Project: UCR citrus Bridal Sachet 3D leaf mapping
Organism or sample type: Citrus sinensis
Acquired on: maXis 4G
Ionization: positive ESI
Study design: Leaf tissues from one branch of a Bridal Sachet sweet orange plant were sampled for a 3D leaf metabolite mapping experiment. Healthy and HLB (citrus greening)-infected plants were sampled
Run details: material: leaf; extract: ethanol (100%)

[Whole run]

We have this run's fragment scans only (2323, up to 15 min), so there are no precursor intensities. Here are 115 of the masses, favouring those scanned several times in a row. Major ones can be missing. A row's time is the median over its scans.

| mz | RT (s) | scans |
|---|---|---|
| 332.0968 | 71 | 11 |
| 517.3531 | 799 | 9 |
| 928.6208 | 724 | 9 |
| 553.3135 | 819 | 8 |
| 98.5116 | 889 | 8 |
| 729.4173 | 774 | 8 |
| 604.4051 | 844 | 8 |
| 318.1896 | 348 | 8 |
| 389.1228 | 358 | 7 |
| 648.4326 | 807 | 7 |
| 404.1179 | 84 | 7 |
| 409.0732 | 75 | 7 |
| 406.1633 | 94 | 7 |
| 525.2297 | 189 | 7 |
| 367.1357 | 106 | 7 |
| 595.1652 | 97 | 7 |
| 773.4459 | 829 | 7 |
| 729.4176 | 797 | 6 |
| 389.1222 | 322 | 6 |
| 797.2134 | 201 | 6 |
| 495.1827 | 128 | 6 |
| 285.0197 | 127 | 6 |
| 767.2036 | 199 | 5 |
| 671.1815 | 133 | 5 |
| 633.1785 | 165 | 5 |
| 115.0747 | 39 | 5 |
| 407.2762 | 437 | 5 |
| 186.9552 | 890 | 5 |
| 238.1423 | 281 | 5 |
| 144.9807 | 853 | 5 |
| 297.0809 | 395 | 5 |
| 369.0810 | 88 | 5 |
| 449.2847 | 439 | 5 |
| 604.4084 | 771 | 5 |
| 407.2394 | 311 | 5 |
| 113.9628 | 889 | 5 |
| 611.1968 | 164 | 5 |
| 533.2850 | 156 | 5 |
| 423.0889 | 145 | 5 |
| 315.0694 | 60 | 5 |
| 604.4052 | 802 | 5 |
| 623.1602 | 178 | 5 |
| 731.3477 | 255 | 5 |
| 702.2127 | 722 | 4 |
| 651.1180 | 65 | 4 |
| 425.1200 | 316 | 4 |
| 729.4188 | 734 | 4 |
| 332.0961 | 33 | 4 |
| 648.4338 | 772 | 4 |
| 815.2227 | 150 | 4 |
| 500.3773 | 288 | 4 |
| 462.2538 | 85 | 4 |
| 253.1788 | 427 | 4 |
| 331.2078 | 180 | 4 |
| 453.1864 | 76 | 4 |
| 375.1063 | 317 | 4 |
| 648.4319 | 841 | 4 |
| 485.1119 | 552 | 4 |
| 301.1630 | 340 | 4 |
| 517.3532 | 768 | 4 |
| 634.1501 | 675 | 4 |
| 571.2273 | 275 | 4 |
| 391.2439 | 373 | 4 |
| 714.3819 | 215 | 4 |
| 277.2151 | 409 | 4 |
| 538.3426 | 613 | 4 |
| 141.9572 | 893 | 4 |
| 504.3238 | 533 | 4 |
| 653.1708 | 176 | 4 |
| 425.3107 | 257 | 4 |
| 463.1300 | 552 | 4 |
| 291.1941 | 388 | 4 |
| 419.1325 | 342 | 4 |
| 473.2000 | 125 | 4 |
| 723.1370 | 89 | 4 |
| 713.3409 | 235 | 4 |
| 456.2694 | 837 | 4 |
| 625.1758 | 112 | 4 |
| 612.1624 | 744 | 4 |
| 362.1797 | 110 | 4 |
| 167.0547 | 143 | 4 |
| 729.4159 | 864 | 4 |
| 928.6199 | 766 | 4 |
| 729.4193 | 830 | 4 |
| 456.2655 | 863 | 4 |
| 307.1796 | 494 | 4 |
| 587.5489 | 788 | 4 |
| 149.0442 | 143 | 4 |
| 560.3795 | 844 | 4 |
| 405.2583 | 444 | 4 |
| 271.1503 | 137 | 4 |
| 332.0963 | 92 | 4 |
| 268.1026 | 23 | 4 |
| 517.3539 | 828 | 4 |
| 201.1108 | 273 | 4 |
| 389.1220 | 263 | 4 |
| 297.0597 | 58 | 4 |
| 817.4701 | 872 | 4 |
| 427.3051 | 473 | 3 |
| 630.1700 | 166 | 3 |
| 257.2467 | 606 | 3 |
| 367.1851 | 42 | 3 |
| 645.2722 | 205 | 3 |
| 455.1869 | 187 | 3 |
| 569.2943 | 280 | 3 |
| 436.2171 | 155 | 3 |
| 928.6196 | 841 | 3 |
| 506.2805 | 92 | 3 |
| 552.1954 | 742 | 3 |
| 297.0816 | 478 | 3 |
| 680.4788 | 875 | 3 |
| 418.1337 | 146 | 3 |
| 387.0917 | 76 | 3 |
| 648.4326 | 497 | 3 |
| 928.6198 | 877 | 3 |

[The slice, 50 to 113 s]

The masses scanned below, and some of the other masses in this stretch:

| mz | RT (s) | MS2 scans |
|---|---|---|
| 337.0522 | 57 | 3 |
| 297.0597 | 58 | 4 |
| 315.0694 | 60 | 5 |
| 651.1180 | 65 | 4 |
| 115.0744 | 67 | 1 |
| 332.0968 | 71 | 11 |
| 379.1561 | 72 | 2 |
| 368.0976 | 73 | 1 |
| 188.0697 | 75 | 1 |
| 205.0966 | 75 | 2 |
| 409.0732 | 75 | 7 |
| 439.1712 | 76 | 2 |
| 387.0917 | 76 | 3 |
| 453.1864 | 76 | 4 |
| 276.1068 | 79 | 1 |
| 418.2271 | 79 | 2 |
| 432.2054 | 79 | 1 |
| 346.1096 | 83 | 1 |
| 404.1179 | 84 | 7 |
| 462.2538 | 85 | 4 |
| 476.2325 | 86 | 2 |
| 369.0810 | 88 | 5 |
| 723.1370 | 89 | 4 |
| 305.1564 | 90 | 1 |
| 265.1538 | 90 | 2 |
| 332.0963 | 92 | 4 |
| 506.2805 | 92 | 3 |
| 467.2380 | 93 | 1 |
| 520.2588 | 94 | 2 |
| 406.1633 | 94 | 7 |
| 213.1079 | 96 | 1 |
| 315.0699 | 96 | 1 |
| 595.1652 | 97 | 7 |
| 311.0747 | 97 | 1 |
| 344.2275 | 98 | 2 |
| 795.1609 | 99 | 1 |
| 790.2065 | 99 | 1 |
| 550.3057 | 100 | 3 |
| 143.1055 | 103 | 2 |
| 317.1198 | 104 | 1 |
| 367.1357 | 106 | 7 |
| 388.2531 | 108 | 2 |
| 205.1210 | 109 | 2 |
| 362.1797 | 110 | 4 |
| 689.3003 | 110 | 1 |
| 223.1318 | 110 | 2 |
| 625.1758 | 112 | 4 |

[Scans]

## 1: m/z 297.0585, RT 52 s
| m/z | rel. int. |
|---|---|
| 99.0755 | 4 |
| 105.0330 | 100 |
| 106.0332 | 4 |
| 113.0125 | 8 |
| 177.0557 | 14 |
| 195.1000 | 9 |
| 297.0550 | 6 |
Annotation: Likely formula C13H12O8 ([M+H]+, ion C13H13O8+).
Peak assignments:
105.0330 C7H5O+
177.0557 C10H9O3+
Possible structures (probability):
2-(2-benzoyloxy-2-oxoethyl)-2-hydroxybutanedioic acid, O=C(O)CC(O)(CC(=O)OC(=O)c1ccccc1)C(=O)O as [M+H]+, p=0.10
2-benzoyloxypropane-1,2,3-tricarboxylic acid, O=C(O)CC(CC(=O)O)(OC(=O)c1ccccc1)C(=O)O as [M+H]+, p=0.07
2-benzoyloxy-3,4,5-trihydroxyhexanedioic acid, O=C(OC(C(=O)O)C(O)C(O)C(O)C(=O)O)c1ccccc1 as [M+H-H2O]+, p=0.03
not listed, p=0.80

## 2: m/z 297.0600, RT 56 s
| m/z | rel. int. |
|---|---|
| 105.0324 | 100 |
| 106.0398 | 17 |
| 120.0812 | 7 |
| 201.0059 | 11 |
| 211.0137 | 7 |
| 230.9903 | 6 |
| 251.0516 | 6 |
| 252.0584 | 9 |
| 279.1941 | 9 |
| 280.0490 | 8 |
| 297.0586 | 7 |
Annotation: Likely formula C13H12O8 ([M+H]+, ion C13H13O8+). A better scan would help confirm this.
Peak assignments:
105.0324 C7H5O+
297.0586 C13H13O8+ (precursor)
Possible structures for C13H12O8 [M+H]+ (probability):
2-(2-benzoyloxy-2-oxoethyl)-2-hydroxybutanedioic acid, O=C(O)CC(O)(CC(=O)OC(=O)c1ccccc1)C(=O)O, p=0.08
2-benzoyloxypropane-1,2,3-tricarboxylic acid, O=C(O)CC(CC(=O)O)(OC(=O)c1ccccc1)C(=O)O, p=0.05
not listed, p=0.87

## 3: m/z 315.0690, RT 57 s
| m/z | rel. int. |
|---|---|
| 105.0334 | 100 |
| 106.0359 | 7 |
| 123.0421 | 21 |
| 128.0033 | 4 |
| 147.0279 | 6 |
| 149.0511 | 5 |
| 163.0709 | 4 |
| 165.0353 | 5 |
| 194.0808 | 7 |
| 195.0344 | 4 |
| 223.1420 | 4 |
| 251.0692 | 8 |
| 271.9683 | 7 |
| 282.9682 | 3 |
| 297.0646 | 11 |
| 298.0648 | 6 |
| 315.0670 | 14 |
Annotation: Best ion formula, uncertain: C13H15O9+. Another ion of the same compound would help confirm this.
Peak assignments:
105.0334 C7H5O+
123.0421 C7H7O2+
147.0279 C5H7O5+
315.0670 C13H15O9+ (precursor)

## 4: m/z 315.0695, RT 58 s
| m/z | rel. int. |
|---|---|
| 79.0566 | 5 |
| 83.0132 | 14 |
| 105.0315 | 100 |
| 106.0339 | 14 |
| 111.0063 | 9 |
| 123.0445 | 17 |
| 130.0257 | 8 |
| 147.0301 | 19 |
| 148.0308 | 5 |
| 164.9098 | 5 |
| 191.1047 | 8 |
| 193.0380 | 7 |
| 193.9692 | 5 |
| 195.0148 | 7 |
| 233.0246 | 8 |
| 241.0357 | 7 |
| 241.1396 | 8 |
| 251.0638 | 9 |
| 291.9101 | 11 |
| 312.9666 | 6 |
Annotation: [M+H]+ of C13H14O9; best candidate, uncertain: 2-benzoyloxy-3,4,5-trihydroxyhexanedioic acid, O=C(OC(C(=O)O)C(O)C(O)C(O)C(=O)O)c1ccccc1. A better scan would help confirm this.
Peak assignments:
83.0132 C4H3O2+
105.0315 C7H5O+
111.0063 C5H3O3+
123.0445 C7H7O2+
241.0357 C10H9O7+
Possible structures for C13H14O9 [M+H]+ (probability):
2-benzoyloxy-3,4,5-trihydroxyhexanedioic acid, O=C(OC(C(=O)O)C(O)C(O)C(O)C(=O)O)c1ccccc1, p=0.59
not listed, p=0.41

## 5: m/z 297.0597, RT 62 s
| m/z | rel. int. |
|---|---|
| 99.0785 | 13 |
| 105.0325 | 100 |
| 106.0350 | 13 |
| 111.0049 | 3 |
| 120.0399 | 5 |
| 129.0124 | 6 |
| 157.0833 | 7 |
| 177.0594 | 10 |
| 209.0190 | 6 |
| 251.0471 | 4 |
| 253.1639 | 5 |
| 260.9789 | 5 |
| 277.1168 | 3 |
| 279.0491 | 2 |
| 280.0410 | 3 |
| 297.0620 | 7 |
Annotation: Ranked ion formulas (unconfirmed): C13H12F2N2O2P+, score 0.53; C10H13F3N2O3P+, score 0.11. Top candidate: [M+H]+ of C13H11F2N2O2P.

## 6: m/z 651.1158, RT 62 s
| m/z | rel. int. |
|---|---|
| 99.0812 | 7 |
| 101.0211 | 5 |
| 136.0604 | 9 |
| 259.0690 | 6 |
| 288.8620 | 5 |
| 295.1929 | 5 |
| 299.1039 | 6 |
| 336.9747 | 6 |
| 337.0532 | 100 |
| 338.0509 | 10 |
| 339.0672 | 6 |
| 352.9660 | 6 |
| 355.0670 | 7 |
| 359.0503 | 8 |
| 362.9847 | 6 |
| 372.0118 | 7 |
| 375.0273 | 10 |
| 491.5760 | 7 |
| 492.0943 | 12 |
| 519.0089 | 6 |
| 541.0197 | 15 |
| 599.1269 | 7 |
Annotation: Best ion formula, uncertain: C26H28NaO18+.
Peak assignments:
99.0812 C6H11O+
101.0211 C2H6NaO3+
355.0670 C15H15O10+
359.0503 C19H12NaO6+
362.9847 C11H7O14+
599.1269 C25H27O17+

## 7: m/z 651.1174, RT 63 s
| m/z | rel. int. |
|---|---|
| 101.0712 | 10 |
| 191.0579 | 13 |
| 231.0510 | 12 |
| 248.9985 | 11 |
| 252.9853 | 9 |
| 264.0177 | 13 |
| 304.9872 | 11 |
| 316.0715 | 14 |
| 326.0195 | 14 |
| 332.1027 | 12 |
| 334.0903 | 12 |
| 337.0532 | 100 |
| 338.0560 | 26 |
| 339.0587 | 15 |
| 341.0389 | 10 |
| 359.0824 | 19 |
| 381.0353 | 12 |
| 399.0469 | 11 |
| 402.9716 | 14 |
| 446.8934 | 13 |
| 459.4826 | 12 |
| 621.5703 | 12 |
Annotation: Best ion formula, uncertain: C26H28NaO18+.
Peak assignments:
231.0510 C9H11O7+
248.9985 C9H6NaO7+
304.9872 C11H6NaO9+
359.0824 C11H19O13+
402.9716 C11H8NaO15+

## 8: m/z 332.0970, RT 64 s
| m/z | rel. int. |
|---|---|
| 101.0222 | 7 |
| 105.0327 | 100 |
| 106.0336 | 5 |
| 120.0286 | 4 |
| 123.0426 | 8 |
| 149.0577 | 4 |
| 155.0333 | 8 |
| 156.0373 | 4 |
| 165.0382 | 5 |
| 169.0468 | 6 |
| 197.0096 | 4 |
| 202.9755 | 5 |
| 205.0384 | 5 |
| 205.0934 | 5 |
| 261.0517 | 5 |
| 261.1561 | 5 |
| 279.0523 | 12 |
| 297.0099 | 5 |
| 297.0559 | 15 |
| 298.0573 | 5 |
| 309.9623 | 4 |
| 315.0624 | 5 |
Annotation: Likely formula C13H14O9 ([M+NH4]+, ion C13H18NO9+). A better scan would help confirm this.
Peak assignments:
101.0222 C4H5O3+
105.0327 C7H5O+
123.0426 C7H7O2+
155.0333 C7H7O4+
165.0382 C5H9O6+
Possible structures for C13H14O9 [M+NH4]+ (probability):
2-benzoyloxy-3,4,5-trihydroxyhexanedioic acid, O=C(OC(C(=O)O)C(O)C(O)C(O)C(=O)O)c1ccccc1, p=0.45
O=C(OC(C(O)C(=O)O)C(O)C(O)C(=O)O)c1ccccc1 (in silico), p=0.04
not listed, p=0.51

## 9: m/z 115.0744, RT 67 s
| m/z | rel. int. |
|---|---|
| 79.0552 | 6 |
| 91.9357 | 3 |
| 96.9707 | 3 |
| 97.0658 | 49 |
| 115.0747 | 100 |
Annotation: Likely formula C6H10O2 ([M+H]+, ion C6H11O2+).
Peak assignments:
79.0552 C6H7+
97.0658 C6H9O+
115.0747 C6H11O2+ (precursor)
Possible structures for C6H10O2 [M+H]+ (probability):
Gamma-Caprolactone, CCC1CCC(=O)O1, p=0.34
not listed, p=0.66

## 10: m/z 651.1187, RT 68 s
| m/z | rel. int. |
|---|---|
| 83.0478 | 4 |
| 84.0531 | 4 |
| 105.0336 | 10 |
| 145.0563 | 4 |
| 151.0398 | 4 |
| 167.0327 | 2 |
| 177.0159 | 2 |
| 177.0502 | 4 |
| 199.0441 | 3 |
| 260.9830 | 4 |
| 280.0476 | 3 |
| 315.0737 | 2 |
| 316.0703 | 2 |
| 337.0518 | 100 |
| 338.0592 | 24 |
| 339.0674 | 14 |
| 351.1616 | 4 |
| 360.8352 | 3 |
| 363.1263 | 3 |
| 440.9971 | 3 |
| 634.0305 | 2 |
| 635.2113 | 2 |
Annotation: Best ion formula, uncertain: C26H28NaO18+. A better scan would help confirm this.
Peak assignments:
105.0336 C7H5O+
151.0398 C8H7O3+
177.0502 C8H10NaO3+

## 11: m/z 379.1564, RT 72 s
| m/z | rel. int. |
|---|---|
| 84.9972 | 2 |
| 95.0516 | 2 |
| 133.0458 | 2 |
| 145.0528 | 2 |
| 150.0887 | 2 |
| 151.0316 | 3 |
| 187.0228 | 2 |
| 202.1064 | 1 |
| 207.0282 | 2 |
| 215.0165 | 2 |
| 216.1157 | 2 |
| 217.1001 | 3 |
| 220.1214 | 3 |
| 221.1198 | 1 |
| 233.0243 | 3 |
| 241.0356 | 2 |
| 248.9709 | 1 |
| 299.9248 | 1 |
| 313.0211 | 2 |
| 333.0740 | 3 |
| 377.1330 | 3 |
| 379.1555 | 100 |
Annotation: The ion is C14H28NaO10+. Another ion of the same compound would help confirm this.

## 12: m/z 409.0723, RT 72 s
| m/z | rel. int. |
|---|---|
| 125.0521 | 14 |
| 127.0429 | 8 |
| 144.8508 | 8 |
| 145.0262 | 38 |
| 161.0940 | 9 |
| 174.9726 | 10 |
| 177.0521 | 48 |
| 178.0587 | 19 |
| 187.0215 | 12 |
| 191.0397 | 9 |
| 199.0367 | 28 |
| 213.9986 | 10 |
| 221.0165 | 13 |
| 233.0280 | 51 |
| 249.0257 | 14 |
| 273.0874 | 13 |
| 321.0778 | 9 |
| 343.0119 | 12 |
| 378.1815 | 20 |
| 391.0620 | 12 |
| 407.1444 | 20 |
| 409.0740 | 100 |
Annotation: Likely O-Feruloylgalactaric acid, COc1cc(C=CC(=O)OC(C(=O)O)C(O)C(O)C(O)C(=O)O)ccc1O (C16H18O11, [M+Na]+). Class: Organooxygen compounds. A better scan would help confirm this.
Peak assignments:
145.0262 C7H6NaO2+
177.0521 C8H10NaO3+
391.0620 C16H16NaO10+
409.0740 C16H18NaO11+ (precursor)
Possible structures for C16H18O11 [M+Na]+ (probability):
O-Feruloylgalactaric acid, COc1cc(C=CC(=O)OC(C(=O)O)C(O)C(O)C(O)C(=O)O)ccc1O, p=0.79
not listed, p=0.21

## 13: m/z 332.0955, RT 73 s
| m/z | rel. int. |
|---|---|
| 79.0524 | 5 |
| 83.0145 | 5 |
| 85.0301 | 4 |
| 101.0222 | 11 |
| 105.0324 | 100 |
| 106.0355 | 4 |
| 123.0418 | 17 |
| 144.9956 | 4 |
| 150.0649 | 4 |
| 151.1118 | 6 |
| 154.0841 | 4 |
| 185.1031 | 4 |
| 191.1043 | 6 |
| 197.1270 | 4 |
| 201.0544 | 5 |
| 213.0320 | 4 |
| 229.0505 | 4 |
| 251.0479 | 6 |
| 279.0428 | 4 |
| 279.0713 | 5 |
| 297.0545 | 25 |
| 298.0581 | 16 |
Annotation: Likely formula C13H14O9 ([M+NH4]+, ion C13H18NO9+). A better scan would help confirm this.
Peak assignments:
79.0524 C6H7+
101.0222 C4H5O3+
105.0324 C7H5O+
151.1118 C10H15O+
191.1043 C12H15O2+
201.0544 C12H9O3+
279.0713 C10H15O9+
Possible structures for C13H14O9 [M+NH4]+ (probability):
2-benzoyloxy-3,4,5-trihydroxyhexanedioic acid, O=C(OC(C(=O)O)C(O)C(O)C(O)C(=O)O)c1ccccc1, p=0.45
O=C(OC(C(O)C(=O)O)C(O)C(O)C(=O)O)c1ccccc1 (in silico), p=0.04
not listed, p=0.51

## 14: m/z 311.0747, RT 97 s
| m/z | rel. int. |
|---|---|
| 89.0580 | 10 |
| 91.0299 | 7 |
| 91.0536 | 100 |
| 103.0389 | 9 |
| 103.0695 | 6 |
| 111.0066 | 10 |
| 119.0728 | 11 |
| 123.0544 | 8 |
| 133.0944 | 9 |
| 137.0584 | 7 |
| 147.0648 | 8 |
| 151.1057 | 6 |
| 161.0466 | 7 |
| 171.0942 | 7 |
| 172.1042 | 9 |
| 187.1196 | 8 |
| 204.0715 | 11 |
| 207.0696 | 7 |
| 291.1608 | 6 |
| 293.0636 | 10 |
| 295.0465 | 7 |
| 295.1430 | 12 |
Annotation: Likely formula C14H14O8 ([M+H]+, ion C14H15O8+). A better scan would help confirm this.
Peak assignments:
89.0580 C4H9O2+
91.0536 C7H7+
103.0389 C4H7O3+
111.0066 C5H3O3+
137.0584 C8H9O2+
147.0648 C6H11O4+
293.0636 C14H13O7+
295.0465 C13H11O8+

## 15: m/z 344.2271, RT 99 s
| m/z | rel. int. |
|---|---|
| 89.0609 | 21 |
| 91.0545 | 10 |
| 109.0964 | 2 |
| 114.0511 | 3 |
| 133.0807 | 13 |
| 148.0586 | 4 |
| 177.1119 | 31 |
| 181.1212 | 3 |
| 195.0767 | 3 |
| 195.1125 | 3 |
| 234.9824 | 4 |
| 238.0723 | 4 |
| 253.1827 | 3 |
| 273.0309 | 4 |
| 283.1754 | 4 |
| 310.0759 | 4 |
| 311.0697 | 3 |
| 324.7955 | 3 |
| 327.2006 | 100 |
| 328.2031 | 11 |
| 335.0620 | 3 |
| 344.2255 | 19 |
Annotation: Likely heptaethylene glycol, OCCOCCOCCOCCOCCOCCOCCO (C14H30O8, [M+NH4]+). Class: Organooxygen compounds.
Peak assignments:
89.0609 C4H9O2+ (piece *CCOCCO)
91.0545 C7H7+
177.1119 C8H17O4+ (piece *CCOCCOCCOCCO)
327.2006 C14H31O8+
344.2255 C14H34NO8+ (precursor)
Possible structures for C14H30O8 [M+NH4]+ (probability):
heptaethylene glycol, OCCOCCOCCOCCOCCOCCOCCO, p=0.82
not listed, p=0.18

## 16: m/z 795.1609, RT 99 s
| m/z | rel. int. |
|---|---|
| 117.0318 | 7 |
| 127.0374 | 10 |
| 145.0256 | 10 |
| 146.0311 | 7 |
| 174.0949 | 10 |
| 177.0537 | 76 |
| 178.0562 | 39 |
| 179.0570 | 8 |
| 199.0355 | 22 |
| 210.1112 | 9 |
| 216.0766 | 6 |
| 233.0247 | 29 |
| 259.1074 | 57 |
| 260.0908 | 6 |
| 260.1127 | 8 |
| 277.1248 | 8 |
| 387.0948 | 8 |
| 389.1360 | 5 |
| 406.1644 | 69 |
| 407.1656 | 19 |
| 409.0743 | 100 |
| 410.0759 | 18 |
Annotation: Likely O-Feruloylgalactaric acid, COc1cc(C=CC(=O)OC(C(=O)O)C(O)C(O)C(O)C(=O)O)ccc1O (C16H18O11, [2M+Na]+). Class: Organooxygen compounds. Another ion of the same compound would help confirm this.
Peak assignments:
145.0256 C7H6NaO2+
177.0537 C10H9O3+ feruloyl acylium
199.0355 C10H8NaO3+
259.1074 C17H16NaO+

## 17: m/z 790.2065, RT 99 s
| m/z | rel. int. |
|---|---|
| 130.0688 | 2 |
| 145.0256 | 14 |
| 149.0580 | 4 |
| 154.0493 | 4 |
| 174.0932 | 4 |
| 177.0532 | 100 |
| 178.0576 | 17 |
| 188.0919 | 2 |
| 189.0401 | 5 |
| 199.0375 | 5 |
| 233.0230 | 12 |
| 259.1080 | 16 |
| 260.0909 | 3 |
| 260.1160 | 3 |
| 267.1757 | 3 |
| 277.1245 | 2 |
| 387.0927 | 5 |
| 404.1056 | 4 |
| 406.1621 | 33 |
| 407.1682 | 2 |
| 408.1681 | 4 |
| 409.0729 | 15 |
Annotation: Comes out with scan 16, and the two masses fit one molecule, C16H18O11, as [2M+Na]+ there and [2M+NH4]+ here. Likely O-Feruloylgalactaric acid, COc1cc(C=CC(=O)OC(C(=O)O)C(O)C(O)C(O)C(=O)O)ccc1O (C16H18O11, [2M+NH4]+). Class: Organooxygen compounds. Another ion of the same compound would help confirm this.
Peak assignments:
149.0580 C9H9O2+ (piece *C=Cc1ccc(O)c(OC)c1)
177.0532 C10H9O3+ feruloyl acylium
189.0401 C7H9O6+
199.0375 C12H7O3+
387.0927 C16H19O11+
406.1621 C24H24NO5+

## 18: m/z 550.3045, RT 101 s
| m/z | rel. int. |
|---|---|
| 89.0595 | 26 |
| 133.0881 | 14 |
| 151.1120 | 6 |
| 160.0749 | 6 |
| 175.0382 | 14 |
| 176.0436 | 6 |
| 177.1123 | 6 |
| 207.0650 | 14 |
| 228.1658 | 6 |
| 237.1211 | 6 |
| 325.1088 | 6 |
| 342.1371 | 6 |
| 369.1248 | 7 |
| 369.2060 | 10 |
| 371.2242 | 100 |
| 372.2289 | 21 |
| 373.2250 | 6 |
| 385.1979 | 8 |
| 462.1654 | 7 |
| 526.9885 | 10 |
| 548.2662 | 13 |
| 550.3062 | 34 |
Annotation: Likely formula C22H44O14 ([M+NH4]+, ion C22H48NO14+). Class: Organooxygen compounds. A better scan would help confirm this.
Peak assignments:
89.0595 C4H9O2+
151.1120 C10H15O+
160.0749 C10H10NO+
175.0382 C10H7O3+
177.1123 C8H17O4+
207.0650 C11H11O4+
371.2242 C16H35O9+
550.3062 C22H48NO14+ (precursor)
Possible structures for C22H44O14 [M+NH4]+ (probability):
OCCOCCOCCOCCOCCOCCOCCOCCOC1OC(CO)C(O)C(O)C1O (in silico), p=0.16
not listed, p=0.84

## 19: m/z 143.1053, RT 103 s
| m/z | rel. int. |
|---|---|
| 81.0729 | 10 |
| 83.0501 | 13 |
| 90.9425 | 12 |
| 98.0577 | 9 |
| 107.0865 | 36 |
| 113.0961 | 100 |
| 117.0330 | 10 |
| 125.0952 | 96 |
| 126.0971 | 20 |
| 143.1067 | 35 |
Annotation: Likely formula C8H14O2 ([M+H]+, ion C8H15O2+). A better scan would help confirm this.
Peak assignments:
83.0501 C5H7O+
107.0865 C8H11+
113.0961 C7H13O+
125.0952 C8H13O+
143.1067 C8H15O2+ (precursor)
Possible structures for C8H14O2 [M+H]+ (probability):
CCCC1CCCC(=O)O1, p=0.11
(4-methyl-7-oxabicyclo[2.2.1]heptan-1-yl)methanol, CC12CCC(CO)(CC1)O2, p=0.05
2-oxabicyclo[3.3.1]nonan-5-ol, OC12CCCC(C1)OCC2, p=0.03
not listed, p=0.81

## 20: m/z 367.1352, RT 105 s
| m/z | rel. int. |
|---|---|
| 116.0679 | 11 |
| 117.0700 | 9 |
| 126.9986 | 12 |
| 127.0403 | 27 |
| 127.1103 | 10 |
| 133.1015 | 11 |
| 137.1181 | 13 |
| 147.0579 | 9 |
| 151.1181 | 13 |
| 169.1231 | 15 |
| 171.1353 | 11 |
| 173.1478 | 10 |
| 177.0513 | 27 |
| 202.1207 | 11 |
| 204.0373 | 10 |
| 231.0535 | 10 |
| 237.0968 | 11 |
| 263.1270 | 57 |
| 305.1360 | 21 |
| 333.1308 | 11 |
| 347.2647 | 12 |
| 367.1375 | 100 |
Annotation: Likely formula C16H24O8 ([M+Na]+, ion C16H24NaO8+). A better scan would help confirm this.
Peak assignments:
117.0700 C9H9+
126.9986 C3H4NaO4+
127.1103 C8H15O+
133.1015 C10H13+
169.1231 C10H17O2+
177.0513 C8H10NaO3+
237.0968 C9H17O7+
305.1360 C15H22NaO5+
367.1375 C16H24NaO8+ (precursor)

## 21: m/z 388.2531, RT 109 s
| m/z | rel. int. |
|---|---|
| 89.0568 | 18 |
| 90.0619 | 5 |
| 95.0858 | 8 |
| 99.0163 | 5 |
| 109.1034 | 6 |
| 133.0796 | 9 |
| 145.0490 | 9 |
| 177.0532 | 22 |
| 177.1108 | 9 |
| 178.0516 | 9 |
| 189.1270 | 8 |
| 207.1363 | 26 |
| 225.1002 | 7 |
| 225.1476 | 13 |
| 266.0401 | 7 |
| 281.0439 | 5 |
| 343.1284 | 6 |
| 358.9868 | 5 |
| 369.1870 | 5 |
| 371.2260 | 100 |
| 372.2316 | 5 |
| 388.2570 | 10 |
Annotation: Likely Octaethylene glycol, OCCOCCOCCOCCOCCOCCOCCOCCO (C16H34O9, [M+NH4]+). Class: Organooxygen compounds. A better scan would help confirm this.
Peak assignments:
95.0858 C7H11+
145.0490 C6H9O4+
177.0532 C10H9O3+
177.1108 C8H17O4+ (piece *CCOCCOCCOCCO)
189.1270 C13H17O+
207.1363 C13H19O2+
225.1476 C13H21O3+
371.2260 C16H35O9+
388.2570 C16H38NO9+ (precursor)
Possible structures for C16H34O9 [M+NH4]+ (probability):
Octaethylene glycol, OCCOCCOCCOCCOCCOCCOCCOCCO, p=0.85
not listed, p=0.15

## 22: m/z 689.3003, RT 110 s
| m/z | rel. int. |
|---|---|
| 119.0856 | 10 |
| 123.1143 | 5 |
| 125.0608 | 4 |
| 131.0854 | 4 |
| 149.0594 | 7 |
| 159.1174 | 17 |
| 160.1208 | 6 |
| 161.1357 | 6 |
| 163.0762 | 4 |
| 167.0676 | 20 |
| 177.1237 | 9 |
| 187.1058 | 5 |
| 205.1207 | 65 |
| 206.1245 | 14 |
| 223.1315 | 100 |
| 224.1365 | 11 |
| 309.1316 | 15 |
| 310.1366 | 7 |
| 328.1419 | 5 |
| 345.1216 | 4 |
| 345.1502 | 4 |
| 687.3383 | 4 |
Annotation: Best ion formula, uncertain: C32H49O16+.
Peak assignments:
119.0856 C9H11+
125.0608 C7H9O2+
149.0594 C9H9O2+
159.1174 C12H15+
205.1207 C13H17O2+
223.1315 C13H19O3+
309.1316 C16H21O6+

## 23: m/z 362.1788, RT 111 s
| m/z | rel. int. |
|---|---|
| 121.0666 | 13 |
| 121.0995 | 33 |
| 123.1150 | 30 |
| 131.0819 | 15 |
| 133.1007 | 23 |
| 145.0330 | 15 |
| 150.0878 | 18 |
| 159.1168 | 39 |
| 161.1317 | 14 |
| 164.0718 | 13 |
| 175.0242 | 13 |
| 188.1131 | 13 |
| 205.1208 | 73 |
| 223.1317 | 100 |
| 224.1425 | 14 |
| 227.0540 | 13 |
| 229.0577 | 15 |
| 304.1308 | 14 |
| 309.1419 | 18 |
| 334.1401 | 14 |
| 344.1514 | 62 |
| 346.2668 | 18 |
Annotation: Elutes with scan 20, and together they fit one molecule, C16H24O8, as [M+Na]+ there and [M+NH4]+ here. So this ion is probably C16H28NO8+.
Peak assignments:
121.0995 C9H13+
123.1150 C9H15+
133.1007 C10H13+
159.1168 C12H15+
161.1317 C12H17+
175.0242 C6H7O6+
205.1208 C13H17O2+
223.1317 C13H19O3+

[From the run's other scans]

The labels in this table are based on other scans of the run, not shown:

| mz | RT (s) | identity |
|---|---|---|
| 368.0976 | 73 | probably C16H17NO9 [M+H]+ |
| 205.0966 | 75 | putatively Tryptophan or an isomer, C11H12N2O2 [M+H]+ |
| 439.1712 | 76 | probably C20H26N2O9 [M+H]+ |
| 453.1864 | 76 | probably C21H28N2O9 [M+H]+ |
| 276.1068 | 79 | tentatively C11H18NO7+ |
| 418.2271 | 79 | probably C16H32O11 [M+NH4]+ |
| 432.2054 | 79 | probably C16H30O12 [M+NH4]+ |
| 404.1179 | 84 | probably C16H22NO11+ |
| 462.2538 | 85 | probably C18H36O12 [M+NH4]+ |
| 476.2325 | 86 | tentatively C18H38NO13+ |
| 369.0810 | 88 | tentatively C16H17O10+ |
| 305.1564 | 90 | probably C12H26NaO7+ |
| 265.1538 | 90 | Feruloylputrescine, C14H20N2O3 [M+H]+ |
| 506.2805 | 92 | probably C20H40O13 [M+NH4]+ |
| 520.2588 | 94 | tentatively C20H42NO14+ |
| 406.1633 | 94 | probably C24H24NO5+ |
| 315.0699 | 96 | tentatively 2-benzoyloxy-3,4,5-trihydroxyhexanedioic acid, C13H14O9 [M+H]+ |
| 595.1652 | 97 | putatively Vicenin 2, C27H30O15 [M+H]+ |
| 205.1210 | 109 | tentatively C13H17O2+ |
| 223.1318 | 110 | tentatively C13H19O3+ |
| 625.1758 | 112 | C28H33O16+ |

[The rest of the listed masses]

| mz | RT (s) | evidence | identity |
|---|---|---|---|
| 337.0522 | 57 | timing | probably [M+Na]+ of the molecule that gives 315.0694 (C13H14O9) |
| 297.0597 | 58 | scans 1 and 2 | probably C13H12O8 [M+H]+ |
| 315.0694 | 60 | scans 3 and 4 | tentatively 2-benzoyloxy-3,4,5-trihydroxyhexanedioic acid, C13H14O9 [M+H]+ |
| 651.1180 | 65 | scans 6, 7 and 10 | tentatively C26H28NaO18+ |
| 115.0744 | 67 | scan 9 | probably C6H10O2 [M+H]+ |
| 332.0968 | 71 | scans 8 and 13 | probably C13H14O9 [M+NH4]+ |
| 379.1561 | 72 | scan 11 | probably C14H28NaO10+ |
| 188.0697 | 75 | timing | probably [M+H-NH3]+ of the molecule that gives 205.0966 (putatively Tryptophan or an isomer) |
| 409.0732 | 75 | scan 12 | likely O-Feruloylgalactaric acid, C16H18O11 [M+Na]+ |
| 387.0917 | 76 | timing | probably [M+H]+ of the molecule that gives 409.0732 (likely O-Feruloylgalactaric acid) |
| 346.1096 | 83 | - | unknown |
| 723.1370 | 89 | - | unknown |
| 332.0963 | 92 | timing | probably [M+NH4]+ of the molecule that gives 315.0699 (C13H14O9) |
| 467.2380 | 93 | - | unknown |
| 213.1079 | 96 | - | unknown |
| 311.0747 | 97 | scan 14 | probably C14H14O8 [M+H]+ |
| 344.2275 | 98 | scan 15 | likely heptaethylene glycol, C14H30O8 [M+NH4]+, usually a lab contaminant |
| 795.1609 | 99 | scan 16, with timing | probably [2M+Na]+ of the molecule that gives 790.2065 (likely O-Feruloylgalactaric acid) |
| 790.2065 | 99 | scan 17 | likely O-Feruloylgalactaric acid, C16H18O11 [2M+NH4]+ |
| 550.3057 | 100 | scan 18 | probably C22H44O14 [M+NH4]+ |
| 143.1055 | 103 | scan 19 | probably C8H14O2 [M+H]+ |
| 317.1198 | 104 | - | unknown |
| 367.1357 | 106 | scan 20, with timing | probably [M+Na]+ of the molecule that gives 362.1797 (C16H24O8) |
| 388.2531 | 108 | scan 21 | likely Octaethylene glycol, C16H34O9 [M+NH4]+, usually a lab contaminant |
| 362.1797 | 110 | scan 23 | probably C16H24O8 [M+NH4]+ |
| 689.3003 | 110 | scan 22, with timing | probably [2M+H]+ of the molecule that gives 362.1797 (C16H24O8) |

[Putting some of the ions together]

- At 60 s, 2 masses probably come from one molecule, tentatively 2-benzoyloxy-3,4,5-trihydroxyhexanedioic acid (C13H14O9): 315.0694 [M+H]+ and 337.0522 [M+Na]+.
- At 75 s, 2 masses probably come from one molecule, putatively Tryptophan or an isomer (C11H12N2O2): 205.0966 [M+H]+ and 188.0697 [M+H-NH3]+.
- At 75 s, 2 masses probably come from one molecule, likely O-Feruloylgalactaric acid (C16H18O11): 409.0732 [M+Na]+ and 387.0917 [M+H]+.
- At 96 s, 2 masses probably come from one molecule, tentatively 2-benzoyloxy-3,4,5-trihydroxyhexanedioic acid (C13H14O9): 315.0699 [M+H]+ and 332.0963 [M+NH4]+.
- At 99 s, 2 masses probably come from one molecule, likely O-Feruloylgalactaric acid (C16H18O11): 790.2065 [2M+NH4]+ and 795.1609 [2M+Na]+.
- At 110 s, 3 masses probably come from one molecule, C16H24O8: 362.1797 [M+NH4]+, 367.1357 [M+Na]+ and 689.3003 [2M+H]+.